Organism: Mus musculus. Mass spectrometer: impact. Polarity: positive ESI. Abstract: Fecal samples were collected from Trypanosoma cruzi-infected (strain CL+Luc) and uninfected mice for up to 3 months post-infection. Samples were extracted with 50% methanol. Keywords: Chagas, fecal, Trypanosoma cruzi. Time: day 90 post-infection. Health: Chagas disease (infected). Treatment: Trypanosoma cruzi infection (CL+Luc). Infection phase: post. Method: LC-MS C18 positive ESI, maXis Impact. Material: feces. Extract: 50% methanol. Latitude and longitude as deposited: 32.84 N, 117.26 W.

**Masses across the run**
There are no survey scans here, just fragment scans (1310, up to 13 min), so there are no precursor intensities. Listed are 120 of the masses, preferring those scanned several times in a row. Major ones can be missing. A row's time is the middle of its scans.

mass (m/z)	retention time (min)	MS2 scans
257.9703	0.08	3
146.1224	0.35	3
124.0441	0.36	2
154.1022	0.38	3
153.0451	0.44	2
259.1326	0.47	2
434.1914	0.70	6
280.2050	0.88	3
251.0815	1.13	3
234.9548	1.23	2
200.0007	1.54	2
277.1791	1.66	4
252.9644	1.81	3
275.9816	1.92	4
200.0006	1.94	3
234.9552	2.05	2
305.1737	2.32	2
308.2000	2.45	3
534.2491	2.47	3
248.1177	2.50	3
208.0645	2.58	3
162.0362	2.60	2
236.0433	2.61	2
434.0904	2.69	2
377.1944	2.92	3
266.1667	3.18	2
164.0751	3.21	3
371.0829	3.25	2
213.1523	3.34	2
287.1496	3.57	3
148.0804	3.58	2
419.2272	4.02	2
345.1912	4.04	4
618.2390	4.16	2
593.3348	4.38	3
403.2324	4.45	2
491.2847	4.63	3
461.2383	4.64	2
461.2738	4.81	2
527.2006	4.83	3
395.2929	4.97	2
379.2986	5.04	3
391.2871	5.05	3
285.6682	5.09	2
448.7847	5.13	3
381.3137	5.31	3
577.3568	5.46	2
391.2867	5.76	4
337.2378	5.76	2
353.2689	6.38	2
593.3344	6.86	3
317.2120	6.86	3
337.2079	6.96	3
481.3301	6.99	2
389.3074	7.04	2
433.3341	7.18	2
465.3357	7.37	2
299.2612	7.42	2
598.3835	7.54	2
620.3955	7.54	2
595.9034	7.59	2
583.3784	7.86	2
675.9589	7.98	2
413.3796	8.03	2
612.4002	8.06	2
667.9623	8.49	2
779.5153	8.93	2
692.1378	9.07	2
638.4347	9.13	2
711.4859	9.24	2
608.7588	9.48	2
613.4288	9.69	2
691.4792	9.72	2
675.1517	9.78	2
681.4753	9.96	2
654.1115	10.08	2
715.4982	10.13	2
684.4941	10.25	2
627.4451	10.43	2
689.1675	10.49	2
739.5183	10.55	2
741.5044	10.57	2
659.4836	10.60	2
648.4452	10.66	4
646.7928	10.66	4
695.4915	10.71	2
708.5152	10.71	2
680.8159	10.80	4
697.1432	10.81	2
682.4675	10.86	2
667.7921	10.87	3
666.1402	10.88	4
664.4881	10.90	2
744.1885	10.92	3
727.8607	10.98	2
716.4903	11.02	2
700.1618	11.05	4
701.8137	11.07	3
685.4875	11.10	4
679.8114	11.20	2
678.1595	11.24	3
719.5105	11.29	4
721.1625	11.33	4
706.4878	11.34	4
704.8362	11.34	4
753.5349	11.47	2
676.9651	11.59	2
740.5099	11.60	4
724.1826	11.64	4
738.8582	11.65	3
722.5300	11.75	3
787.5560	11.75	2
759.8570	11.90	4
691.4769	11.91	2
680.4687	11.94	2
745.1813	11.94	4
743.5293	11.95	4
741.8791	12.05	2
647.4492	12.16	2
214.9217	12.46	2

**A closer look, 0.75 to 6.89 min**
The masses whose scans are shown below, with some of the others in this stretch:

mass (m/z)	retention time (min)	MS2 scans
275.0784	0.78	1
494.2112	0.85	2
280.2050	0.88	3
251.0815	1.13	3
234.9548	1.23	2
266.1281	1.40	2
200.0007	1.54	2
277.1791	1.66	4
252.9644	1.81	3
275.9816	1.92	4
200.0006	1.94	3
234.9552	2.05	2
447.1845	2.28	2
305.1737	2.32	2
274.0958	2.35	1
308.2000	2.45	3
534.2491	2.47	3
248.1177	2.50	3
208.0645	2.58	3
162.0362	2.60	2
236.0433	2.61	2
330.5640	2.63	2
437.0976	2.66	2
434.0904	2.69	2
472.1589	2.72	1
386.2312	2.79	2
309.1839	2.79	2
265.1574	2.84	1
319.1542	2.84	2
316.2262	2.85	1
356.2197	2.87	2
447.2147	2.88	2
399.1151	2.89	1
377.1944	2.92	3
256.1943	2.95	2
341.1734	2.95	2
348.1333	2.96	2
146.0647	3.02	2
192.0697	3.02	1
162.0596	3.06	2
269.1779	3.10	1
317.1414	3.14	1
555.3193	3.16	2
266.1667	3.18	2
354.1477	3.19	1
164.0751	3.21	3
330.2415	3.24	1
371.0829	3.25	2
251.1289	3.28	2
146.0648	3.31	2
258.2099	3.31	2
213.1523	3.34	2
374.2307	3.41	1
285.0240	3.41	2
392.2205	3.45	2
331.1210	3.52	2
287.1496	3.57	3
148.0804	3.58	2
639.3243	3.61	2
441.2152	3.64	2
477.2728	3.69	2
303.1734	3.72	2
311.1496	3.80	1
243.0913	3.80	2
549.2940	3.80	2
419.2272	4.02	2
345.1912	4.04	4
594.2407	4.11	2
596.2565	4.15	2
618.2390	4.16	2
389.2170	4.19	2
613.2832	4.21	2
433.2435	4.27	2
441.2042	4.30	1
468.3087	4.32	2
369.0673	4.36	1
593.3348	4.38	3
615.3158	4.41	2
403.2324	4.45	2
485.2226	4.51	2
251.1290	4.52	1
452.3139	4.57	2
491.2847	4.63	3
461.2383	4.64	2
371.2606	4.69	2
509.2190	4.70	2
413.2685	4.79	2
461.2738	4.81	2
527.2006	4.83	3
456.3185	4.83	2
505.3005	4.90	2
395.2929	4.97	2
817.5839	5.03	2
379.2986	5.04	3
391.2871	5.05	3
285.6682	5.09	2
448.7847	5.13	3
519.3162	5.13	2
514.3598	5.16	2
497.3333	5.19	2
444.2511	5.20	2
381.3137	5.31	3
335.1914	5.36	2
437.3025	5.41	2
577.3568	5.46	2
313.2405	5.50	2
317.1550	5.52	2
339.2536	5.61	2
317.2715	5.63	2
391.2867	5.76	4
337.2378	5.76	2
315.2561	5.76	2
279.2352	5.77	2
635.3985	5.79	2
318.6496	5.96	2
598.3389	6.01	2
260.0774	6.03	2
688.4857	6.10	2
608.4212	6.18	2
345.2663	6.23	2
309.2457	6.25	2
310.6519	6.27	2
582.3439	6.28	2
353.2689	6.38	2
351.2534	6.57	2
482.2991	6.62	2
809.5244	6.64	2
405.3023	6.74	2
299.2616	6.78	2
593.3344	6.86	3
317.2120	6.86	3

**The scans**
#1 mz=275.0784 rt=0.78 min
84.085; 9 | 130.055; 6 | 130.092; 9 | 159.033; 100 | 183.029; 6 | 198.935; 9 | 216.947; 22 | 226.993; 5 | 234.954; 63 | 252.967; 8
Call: [M+Na]+ of C10H12N4O4; a weak lead is Deoxyinosine, O=c1[nH]cnc2c1ncn2C1CC(O)C(CO)O1 or something close to it. Confidence 0.61. Likely class: Purine nucleosides.
Structure candidates for C10H12N4O4 [M+Na]+, most likely first: Deoxyinosine, O=c1[nH]cnc2c1ncn2C1CC(O)C(CO)O1: 0.45 | something else: 0.55
Annotated peaks: 159.033: C9H5NO2+• | 183.029: C7H4N4NaO+ (loss of C3H8O3)

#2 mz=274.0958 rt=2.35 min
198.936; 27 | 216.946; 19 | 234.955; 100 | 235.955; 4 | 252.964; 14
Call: Reads as inorganic or metal-containing ion. Confidence 0.80.

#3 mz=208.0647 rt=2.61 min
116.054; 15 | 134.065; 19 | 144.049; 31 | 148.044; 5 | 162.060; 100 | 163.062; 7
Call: The ion is C7H14NO4S+. Confidence 0.92. Likely class: Carboxylic acids and derivatives.
Annotated peaks: 116.054: C5H10NS+ (loss of C2H4O4) | 134.065: C5H12NOS+ (loss of C2H2O3) | 144.049: C6H10NOS+ (loss of CH2O2 + H2O) | 148.044: C5H10NO2S+ (loss of C2H4O2) | 162.060: C6H12NO2S+ (loss of CH2O2)

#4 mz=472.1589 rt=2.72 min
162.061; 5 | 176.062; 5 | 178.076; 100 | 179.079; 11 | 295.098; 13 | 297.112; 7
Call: Best ion formula, uncertain: C20H22N7O7+. This scan alone may not settle the call.

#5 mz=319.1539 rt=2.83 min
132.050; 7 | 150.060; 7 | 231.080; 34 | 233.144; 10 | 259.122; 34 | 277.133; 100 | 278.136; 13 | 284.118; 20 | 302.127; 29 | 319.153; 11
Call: Best ion formula, uncertain: C14H19N6O3+. This scan alone may not settle the call. Much of the strong signal is not assigned to this ion.

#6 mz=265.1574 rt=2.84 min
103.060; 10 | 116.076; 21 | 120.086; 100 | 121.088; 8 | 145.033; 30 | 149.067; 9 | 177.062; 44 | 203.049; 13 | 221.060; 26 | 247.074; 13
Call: Likely formula C14H20N2O3 ([M+H]+, ion C14H21N2O3+). Much of the strong signal is not assigned to this ion.

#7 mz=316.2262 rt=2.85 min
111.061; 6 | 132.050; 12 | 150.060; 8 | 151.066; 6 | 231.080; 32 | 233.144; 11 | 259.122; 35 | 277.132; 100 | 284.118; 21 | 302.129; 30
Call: Best ion formula, uncertain: C15H30N3O4+. This scan alone may not settle the call. Much of the strong signal is not assigned to this ion.

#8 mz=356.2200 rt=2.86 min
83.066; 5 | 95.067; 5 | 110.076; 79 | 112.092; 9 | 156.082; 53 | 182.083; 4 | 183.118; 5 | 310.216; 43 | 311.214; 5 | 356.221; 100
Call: Likely formula C17H29N3O5 ([M+H]+, ion C17H30N3O5+). Confidence 0.82. Likely class: Carboxylic acids and derivatives. This scan alone may not settle the call.
Annotated peaks: 156.082: C11H10N+ | 183.118: C14H15+ | 310.216: C16H28N3O3+ (loss of CH2O2) | 356.221: C17H30N3O5+ precursor

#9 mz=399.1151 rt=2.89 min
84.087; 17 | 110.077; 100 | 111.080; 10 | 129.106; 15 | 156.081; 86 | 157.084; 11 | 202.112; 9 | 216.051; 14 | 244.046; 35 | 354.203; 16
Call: Small ions: 156.081 C11H10N+.

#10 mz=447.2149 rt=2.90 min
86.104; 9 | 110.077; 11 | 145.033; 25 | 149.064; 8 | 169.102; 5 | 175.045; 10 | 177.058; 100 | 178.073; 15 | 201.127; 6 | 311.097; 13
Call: Best ion formula, uncertain: C23H31N2O7+. Confidence 0.61.
Annotated peaks: 169.102: C13H13+ | 177.058: C13H7N+• | 178.073: C6H12NO5+

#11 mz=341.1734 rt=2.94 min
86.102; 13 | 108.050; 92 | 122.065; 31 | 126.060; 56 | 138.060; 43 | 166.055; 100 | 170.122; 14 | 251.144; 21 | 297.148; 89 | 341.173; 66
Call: Reads as metal adduct ion. Confidence 0.56.

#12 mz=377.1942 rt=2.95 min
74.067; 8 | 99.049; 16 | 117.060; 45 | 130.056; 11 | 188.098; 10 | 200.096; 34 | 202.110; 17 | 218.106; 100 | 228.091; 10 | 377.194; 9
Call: The ion is C16H29N2O8+. This scan alone may not settle the call. Much of the strong signal is not assigned to this ion.

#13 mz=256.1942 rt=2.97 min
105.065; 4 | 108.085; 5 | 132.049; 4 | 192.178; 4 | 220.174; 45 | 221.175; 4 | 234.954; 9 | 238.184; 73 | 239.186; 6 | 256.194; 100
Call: Losses from the precursor: H2O to 238.184, 2 H2O to 220.174.

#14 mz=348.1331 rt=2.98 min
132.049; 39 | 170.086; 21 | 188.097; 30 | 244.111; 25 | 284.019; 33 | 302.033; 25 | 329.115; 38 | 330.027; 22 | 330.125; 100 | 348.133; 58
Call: Ranked ion formulas (unconfirmed): C18H17F3N3O+, score 0.41.

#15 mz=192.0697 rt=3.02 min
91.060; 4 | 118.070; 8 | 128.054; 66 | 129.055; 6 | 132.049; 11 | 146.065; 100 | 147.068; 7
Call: [M+H]+ of C7H13NO3S; best candidate, uncertain: N-acetyl-dl-methionine, CSCCC(NC(C)=O)C(=O)O. Confidence 0.52. Likely class: Carboxylic acids and derivatives.
Structure candidates for C7H13NO3S [M+H]+, most likely first: N-acetyl-dl-methionine, CSCCC(NC(C)=O)C(=O)O: 0.52 | CC(=O)CNC(CCS)C(=O)O: 0.05 | something else: 0.43
Annotated peaks: 118.070: C5H12NS+ (loss of C2H2O3) | 128.054: C6H10NS+ (loss of CH2O2 + H2O) | 129.055: C6H9O3+ (loss of CH5NS) | 132.049: C5H10NOS+ (loss of C2H4O2) | 146.065: C6H12NOS+ (loss of CH2O2)

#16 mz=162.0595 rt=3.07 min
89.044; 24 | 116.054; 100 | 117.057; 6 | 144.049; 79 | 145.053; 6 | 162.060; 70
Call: The ion is C6H12NO2S+. This scan alone may not settle the call. Confidence 0.96.
Annotated peaks: 116.054: C5H10NS+ (loss of CH2O2) | 144.049: C6H10NOS+ (loss of H2O) | 162.060: C6H12NO2S+ precursor

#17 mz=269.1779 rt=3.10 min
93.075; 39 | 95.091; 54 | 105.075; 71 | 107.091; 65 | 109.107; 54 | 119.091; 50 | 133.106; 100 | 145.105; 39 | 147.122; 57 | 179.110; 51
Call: Best ion formula, uncertain: C15H25O4+. This scan alone may not settle the call. Much of the strong signal is not assigned to this ion.

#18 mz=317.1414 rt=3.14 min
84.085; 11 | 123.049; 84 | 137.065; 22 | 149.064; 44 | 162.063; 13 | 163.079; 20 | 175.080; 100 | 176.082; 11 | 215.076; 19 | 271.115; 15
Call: Best ion formula, uncertain: C18H21O5+. This scan alone may not settle the call. Much of the strong signal is not assigned to this ion.

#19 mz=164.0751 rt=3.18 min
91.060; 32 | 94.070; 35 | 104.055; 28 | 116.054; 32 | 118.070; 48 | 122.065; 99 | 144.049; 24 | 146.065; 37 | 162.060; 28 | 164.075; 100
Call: Best ion formula, uncertain: C6H14NO2S+. This scan alone may not settle the call. Confidence 0.88.
Annotated peaks: 116.054: C5H10NS+ (loss of CH4O2) | 118.070: C5H12NS+ (loss of CH2O2) | 122.065: C4H12NOS+ (loss of C2H2O) | 146.065: C6H12NOS+ (loss of H2O) | 164.075: C6H14NO2S+ precursor

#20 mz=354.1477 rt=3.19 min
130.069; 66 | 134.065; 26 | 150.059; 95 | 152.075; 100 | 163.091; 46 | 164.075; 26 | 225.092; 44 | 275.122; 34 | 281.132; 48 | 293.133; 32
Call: Unassigned.

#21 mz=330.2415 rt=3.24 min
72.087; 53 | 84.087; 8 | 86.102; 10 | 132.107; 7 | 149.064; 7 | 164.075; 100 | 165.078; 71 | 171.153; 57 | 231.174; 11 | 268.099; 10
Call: Likely formula C16H31N3O4 ([M+H]+, ion C16H32N3O4+). Much of the strong signal is not assigned to this ion.

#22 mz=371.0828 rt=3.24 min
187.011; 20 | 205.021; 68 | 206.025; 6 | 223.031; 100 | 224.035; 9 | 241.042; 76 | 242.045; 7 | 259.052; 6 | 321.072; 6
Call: Reads as metal adduct ion. This scan alone may not settle the call. Confidence 0.77.

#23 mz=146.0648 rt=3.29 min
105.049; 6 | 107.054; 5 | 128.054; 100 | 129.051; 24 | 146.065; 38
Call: Likely formula C6H11NOS ([M+H]+, ion C6H12NOS+). This scan alone may not settle the call. Confidence 0.79.
Annotated peaks: 107.054: C4H11OS+ (loss of C2HN) | 128.054: C6H10NS+ (loss of H2O) | 146.065: C6H12NOS+ precursor

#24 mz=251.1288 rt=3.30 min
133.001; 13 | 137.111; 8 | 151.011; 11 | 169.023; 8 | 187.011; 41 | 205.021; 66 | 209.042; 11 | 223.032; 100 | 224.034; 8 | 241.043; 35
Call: Best ion formula, uncertain: C14H19O4+. Possibly formed in the source. Much of the strong signal is not assigned to this ion.

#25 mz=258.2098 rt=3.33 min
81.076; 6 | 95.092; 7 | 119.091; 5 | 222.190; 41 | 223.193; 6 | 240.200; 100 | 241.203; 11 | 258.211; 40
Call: Losses from the precursor: H2O to 240.200, 2 H2O to 222.190.

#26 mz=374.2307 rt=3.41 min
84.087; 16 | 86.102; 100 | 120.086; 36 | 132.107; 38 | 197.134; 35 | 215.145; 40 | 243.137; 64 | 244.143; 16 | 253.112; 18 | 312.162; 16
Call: Best ion formula, uncertain: C17H32N3O6+.

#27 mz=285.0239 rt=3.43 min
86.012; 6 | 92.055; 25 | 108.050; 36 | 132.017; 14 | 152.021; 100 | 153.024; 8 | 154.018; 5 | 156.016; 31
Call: Best ion formula, uncertain: C10H10ClN4O2S+. This scan alone may not settle the call. Much of the strong signal is not assigned to this ion.

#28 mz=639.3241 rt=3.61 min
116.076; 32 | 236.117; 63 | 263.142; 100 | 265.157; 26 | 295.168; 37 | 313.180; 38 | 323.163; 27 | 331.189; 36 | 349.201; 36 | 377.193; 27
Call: Likely formula C30H46N4O11 ([M+H]+, ion C30H47N4O11+). Confidence 0.91. Likely class: Carboxylic acids and derivatives.
Structure candidates for C30H46N4O11 [M+H]+, most likely first: CC(C)CC(NC(=O)C(NCC(=O)C(O)C(O)C(O)CO)C(C)O)C(=O)NC(Cc1ccccc1)C(=O)N1CCCC1C(=O)O (in silico): 0.18 | something else: 0.82
Annotated peaks: 236.117: C12H16N2O3+• | 263.142: C17H17N3+• | 265.157: C14H21N2O3+ | 295.168: C15H23N2O4+ | 323.163: C16H23N2O5+ | 331.189: C15H27N2O6+ | 377.193: C16H29N2O8+

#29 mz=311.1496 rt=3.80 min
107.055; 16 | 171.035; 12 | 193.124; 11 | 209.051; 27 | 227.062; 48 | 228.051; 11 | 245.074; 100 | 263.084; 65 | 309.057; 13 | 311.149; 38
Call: No annotation.

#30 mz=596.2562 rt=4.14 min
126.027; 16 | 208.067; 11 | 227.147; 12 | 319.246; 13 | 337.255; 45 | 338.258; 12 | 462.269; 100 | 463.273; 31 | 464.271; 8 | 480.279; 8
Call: The ion is C26H46NO10S2+. Confidence 0.97. Likely class: Steroids and steroid derivatives.
Annotated peaks: 227.147: C13H23OS+ | 319.246: C24H31+ | 337.255: C24H33O+

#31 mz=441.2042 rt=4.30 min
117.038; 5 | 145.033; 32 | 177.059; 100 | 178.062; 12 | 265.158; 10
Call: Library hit: Diferuloyl putrescine; C24H28N2O6; [M+H]+; COc1cc(C=CC(=O)NCCCCNC(=O)C=Cc2ccc(O)c(OC)c2)ccc1O. Class: Phenols.
Annotated peaks: 177.059: C13H7N+• | 265.158: C14H21N2O3+ (piece *NCCCCNC(=O)C=Cc1ccc(O)c(OC)c1)

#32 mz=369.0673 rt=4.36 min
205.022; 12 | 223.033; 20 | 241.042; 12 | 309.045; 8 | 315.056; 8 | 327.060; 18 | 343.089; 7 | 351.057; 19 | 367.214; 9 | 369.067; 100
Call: Ion C15H7F2N8O2+; neutral C15H6F2N8O2, RDBE 16; structure open.

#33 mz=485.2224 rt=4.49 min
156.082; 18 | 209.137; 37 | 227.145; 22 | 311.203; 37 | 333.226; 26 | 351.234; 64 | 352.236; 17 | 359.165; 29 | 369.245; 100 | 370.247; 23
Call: The ion is C24H37O8S+. This scan alone may not settle the call.

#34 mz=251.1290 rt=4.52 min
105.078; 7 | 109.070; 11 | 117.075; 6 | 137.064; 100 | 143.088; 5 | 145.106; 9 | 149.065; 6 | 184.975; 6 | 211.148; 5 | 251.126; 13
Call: Best ion formula, uncertain: C14H19O4+. Much of the strong signal is not assigned to this ion.

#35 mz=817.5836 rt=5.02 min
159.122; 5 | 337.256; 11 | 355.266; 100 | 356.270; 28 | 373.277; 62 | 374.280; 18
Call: Best ion formula, uncertain: C48H81O10+. Confidence 0.72.
Annotated peaks: 337.256: C24H33O+ | 355.266: C24H35O2+ | 373.277: C24H37O3+

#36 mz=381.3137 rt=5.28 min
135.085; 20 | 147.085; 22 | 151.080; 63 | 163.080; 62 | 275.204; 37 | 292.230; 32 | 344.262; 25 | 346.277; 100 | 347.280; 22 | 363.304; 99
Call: Best ion formula, uncertain: C22H41N2O3+. This scan alone may not settle the call. Much of the strong signal is not assigned to this ion.

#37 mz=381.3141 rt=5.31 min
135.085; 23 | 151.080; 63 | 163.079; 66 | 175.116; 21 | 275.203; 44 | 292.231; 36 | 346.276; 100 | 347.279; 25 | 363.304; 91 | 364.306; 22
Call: Best ion formula, uncertain: C22H41N2O3+. This scan alone may not settle the call. Much of the strong signal is not assigned to this ion.

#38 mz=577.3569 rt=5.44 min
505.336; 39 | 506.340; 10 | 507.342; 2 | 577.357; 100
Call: Best ion formula, uncertain: C27H54NaO11+. This ion alone may not settle the call. Confidence 0.59.
Annotated peaks: 505.336: C24H50NaO9+ (loss of C3H4O2) | 577.357: C27H54NaO11+ precursor

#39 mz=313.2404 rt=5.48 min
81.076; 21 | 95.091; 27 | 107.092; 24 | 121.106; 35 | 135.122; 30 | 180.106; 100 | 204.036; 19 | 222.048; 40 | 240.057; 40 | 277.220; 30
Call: Losses from the precursor: 2 H2O to 277.220.

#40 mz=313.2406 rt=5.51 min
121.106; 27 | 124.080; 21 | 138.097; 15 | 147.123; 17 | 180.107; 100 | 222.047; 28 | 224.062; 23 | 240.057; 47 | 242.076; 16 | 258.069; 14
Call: Best ion formula, uncertain: C18H33O4+. Possibly formed in the source. Much of the strong signal is not assigned to this ion.

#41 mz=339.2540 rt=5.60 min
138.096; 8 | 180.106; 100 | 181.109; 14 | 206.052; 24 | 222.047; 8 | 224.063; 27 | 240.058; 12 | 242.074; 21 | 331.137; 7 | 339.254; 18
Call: Best ion formula, uncertain: C18H36NaO4+. This ion alone may not settle the call. Much of the strong signal is not assigned to this ion.

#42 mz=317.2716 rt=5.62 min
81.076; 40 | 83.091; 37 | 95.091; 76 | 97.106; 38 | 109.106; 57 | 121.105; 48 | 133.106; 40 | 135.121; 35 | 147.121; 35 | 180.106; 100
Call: Likely formula C18H36O4 ([M+H]+, ion C18H37O4+). Much of the strong signal is not assigned to this ion.

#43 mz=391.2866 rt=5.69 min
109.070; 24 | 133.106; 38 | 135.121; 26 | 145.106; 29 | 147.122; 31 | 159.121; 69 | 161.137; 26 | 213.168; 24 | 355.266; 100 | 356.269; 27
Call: The ion is C24H39O4+. This scan alone may not settle the call. Much of the strong signal is not assigned to this ion.

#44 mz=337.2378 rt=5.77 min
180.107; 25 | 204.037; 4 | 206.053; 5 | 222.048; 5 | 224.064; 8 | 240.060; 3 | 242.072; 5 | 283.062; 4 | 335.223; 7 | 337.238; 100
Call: Best ion formula, uncertain: C20H33O4+. This scan alone may not settle the call.

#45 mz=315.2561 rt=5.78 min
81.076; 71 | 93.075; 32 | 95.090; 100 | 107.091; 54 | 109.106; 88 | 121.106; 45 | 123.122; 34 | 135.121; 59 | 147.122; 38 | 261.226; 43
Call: Likely formula C18H34O4 ([M+H]+, ion C18H35O4+). Much of the strong signal is not assigned to this ion.

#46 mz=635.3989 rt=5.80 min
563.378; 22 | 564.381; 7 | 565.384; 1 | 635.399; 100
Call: Best ion formula, uncertain: C30H60NaO12+. This ion alone may not settle the call. Confidence 0.72.
Annotated peaks: 563.378: C27H56NaO10+ (loss of C3H4O2) | 635.399: C30H60NaO12+ precursor

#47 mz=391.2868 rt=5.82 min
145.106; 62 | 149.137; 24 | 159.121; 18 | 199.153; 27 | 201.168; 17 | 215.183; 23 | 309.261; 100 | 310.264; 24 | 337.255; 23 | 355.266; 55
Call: The ion is C24H39O4+. This scan alone may not settle the call. Much of the strong signal is not assigned to this ion.

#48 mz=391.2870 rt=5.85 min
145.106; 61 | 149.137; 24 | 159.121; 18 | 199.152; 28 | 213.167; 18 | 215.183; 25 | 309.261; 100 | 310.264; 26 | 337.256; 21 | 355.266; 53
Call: The ion is C24H39O4+. This scan alone may not settle the call. Much of the strong signal is not assigned to this ion.

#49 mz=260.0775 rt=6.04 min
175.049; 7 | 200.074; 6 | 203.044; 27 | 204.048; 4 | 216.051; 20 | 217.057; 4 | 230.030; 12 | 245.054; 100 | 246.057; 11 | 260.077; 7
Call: Ranked ion formulas (unconfirmed): C10H14NO7+, score 0.47.

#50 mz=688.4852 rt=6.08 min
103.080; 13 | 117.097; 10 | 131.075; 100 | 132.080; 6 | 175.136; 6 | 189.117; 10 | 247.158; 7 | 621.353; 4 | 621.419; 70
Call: The ion is C33H70NO13+. This scan alone may not settle the call. Much of the strong signal is not assigned to this ion.

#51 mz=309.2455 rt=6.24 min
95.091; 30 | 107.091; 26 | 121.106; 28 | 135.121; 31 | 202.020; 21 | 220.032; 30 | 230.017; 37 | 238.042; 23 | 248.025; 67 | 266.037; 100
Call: Best ion formula, uncertain: C19H33O3+. This spectrum alone may not be enough to confirm it. Much of the strong signal is not assigned to this ion.

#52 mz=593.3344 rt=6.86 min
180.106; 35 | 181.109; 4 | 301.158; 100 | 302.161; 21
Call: The ion is C33H45N4O6+. Confidence 1.00. Likely class: Tetrapyrroles and derivatives.
Annotated peaks: 301.158: C17H21N2O3+

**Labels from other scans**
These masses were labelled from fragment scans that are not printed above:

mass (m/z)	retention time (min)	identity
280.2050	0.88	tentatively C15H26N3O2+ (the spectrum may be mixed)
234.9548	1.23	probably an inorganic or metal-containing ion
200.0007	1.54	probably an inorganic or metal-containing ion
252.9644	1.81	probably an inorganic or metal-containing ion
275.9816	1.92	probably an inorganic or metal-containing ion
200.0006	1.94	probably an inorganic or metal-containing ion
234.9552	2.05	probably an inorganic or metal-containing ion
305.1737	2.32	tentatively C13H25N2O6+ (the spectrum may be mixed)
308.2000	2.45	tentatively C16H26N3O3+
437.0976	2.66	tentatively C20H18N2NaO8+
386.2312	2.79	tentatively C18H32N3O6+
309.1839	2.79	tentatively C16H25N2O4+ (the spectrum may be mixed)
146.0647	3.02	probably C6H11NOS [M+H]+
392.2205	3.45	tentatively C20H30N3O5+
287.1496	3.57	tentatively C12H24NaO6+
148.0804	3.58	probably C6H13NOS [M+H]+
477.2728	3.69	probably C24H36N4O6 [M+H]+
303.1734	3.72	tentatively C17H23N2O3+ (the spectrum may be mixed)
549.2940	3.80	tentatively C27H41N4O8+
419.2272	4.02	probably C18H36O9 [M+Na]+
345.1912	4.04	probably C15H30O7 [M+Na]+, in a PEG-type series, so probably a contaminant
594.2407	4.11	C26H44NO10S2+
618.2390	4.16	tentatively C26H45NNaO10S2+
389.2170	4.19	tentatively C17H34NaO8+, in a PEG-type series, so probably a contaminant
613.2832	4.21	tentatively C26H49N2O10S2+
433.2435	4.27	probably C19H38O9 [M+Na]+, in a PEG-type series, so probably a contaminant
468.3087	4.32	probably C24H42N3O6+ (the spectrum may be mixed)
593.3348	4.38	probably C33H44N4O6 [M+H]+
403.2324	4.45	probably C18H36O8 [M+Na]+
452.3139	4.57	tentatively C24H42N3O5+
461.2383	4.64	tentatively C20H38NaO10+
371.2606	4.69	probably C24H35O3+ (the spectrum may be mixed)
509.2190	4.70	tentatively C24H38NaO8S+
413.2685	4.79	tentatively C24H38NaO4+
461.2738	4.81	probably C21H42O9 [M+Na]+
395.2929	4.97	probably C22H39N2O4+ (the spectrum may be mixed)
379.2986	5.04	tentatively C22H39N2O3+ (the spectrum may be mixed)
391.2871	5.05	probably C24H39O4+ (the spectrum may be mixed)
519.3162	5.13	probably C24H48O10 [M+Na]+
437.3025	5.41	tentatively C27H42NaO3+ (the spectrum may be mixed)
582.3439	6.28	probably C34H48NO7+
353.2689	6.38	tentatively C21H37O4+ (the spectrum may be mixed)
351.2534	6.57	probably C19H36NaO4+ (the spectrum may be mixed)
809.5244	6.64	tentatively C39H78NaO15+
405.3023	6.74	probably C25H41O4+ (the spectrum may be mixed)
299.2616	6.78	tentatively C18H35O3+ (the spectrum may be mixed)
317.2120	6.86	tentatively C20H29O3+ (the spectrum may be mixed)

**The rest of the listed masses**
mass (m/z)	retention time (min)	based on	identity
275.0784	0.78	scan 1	tentatively Deoxyinosine or an isomer, C10H12N4O4 [M+Na]+
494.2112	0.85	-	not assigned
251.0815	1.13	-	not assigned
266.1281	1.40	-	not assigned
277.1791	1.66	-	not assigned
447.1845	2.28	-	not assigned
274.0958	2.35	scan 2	probably an inorganic or metal-containing ion
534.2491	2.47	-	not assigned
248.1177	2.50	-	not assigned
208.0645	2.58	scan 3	C7H14NO4S+
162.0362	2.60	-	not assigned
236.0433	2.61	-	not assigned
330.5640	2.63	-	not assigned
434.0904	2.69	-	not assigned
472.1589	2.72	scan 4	tentatively C20H22N7O7+
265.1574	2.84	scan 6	probably C14H20N2O3 [M+H]+ (the spectrum may be mixed)
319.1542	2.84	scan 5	tentatively C14H19N6O3+ (the spectrum may be mixed)
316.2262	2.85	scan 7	tentatively C15H30N3O4+ (the spectrum may be mixed)
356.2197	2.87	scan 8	probably C17H29N3O5 [M+H]+
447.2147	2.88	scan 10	tentatively C23H31N2O7+
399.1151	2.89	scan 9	not assigned
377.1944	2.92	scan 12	probably C16H29N2O8+ (the spectrum may be mixed)
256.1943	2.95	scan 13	not assigned
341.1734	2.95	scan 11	probably a metal adduct ion
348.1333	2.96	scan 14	not assigned
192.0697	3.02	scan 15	tentatively N-acetyl-dl-methionine, C7H13NO3S [M+H]+
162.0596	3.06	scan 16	probably C6H12NO2S+
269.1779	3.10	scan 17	tentatively C15H25O4+ (the spectrum may be mixed)
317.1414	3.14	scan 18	tentatively C18H21O5+ (the spectrum may be mixed)
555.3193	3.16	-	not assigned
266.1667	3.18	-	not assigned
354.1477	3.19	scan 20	not assigned
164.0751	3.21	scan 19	tentatively C6H14NO2S+
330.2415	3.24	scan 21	probably C16H31N3O4 [M+H]+ (the spectrum may be mixed)
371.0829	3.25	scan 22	probably a metal adduct ion
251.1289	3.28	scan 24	tentatively C14H19O4+ (the spectrum may be mixed)
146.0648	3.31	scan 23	probably C6H11NOS [M+H]+
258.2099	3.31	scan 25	not assigned
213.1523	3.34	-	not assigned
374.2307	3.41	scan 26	tentatively C17H32N3O6+
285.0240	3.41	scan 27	tentatively C10H10ClN4O2S+ (the spectrum may be mixed)
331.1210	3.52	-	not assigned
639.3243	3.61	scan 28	probably C30H46N4O11 [M+H]+
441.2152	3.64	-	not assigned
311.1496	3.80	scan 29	not assigned
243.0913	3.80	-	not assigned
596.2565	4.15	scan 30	C26H46NO10S2+
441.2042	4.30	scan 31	putatively Diferuloyl putrescine, C24H28N2O6 [M+H]+
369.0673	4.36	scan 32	C15H7F2N8O2+
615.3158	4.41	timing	probably [M+Na]+ of the molecule that gives 593.3348 (C33H44N4O6)
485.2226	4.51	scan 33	probably C24H37O8S+
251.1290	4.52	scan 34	tentatively C14H19O4+ (the spectrum may be mixed)
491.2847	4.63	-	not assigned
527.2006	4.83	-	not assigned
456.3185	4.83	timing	probably [M+NH4]+ of the molecule that gives 461.2738 (C21H42O9)
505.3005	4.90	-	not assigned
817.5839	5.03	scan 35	tentatively C48H81O10+
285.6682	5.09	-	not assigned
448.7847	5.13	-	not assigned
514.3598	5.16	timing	probably [M+NH4]+ of the molecule that gives 519.3162 (C24H48O10)
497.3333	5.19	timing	probably [M+H]+ of the molecule that gives 519.3162 (C24H48O10)
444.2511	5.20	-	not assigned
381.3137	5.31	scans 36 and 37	tentatively C22H41N2O3+ (the spectrum may be mixed)
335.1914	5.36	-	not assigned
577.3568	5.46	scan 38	tentatively C27H54NaO11+
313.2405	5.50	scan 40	tentatively C18H33O4+ (the spectrum may be mixed)
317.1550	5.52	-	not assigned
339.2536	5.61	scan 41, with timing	probably [M+Na]+ of the molecule that gives 317.2715 (C18H36O4)
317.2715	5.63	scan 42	probably C18H36O4 [M+H]+ (the spectrum may be mixed)
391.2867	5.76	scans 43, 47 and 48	probably C24H39O4+ (the spectrum may be mixed)
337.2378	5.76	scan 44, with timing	tentatively C20H33O4+, though it may just be [M+Na]+ of the molecule that gives 315.2561 (C18H34O4)
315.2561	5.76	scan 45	probably C18H34O4 [M+H]+ (the spectrum may be mixed)
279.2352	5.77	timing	probably [M+H-2H2O]+ of the molecule that gives 315.2561 (C18H34O4)
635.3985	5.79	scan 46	tentatively C30H60NaO12+
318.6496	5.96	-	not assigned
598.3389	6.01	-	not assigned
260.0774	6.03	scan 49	not assigned
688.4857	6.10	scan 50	probably C33H70NO13+ (the spectrum may be mixed)
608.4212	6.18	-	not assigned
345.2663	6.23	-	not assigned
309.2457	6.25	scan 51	tentatively C19H33O3+ (the spectrum may be mixed)
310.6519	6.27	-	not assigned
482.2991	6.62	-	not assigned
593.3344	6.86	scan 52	C33H45N4O6+

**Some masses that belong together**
- At 4.38 min, 2 masses probably come from one molecule, C33H44N4O6: 593.3348 [M+H]+ and 615.3158 [M+Na]+.
- At 4.81 min, 2 masses probably come from one molecule, C21H42O9: 461.2738 [M+Na]+ and 456.3185 [M+NH4]+.
- At 5.13 min, 3 masses probably come from one molecule, C24H48O10: 519.3162 [M+Na]+, 497.3333 [M+H]+ and 514.3598 [M+NH4]+.
- At 5.63 min, 2 masses probably come from one molecule, C18H36O4: 317.2715 [M+H]+ and 339.2536 [M+Na]+.
- At 5.76 min, 2 masses probably come from one molecule, C18H34O4: 315.2561 [M+H]+ and 279.2352 [M+H-2H2O]+.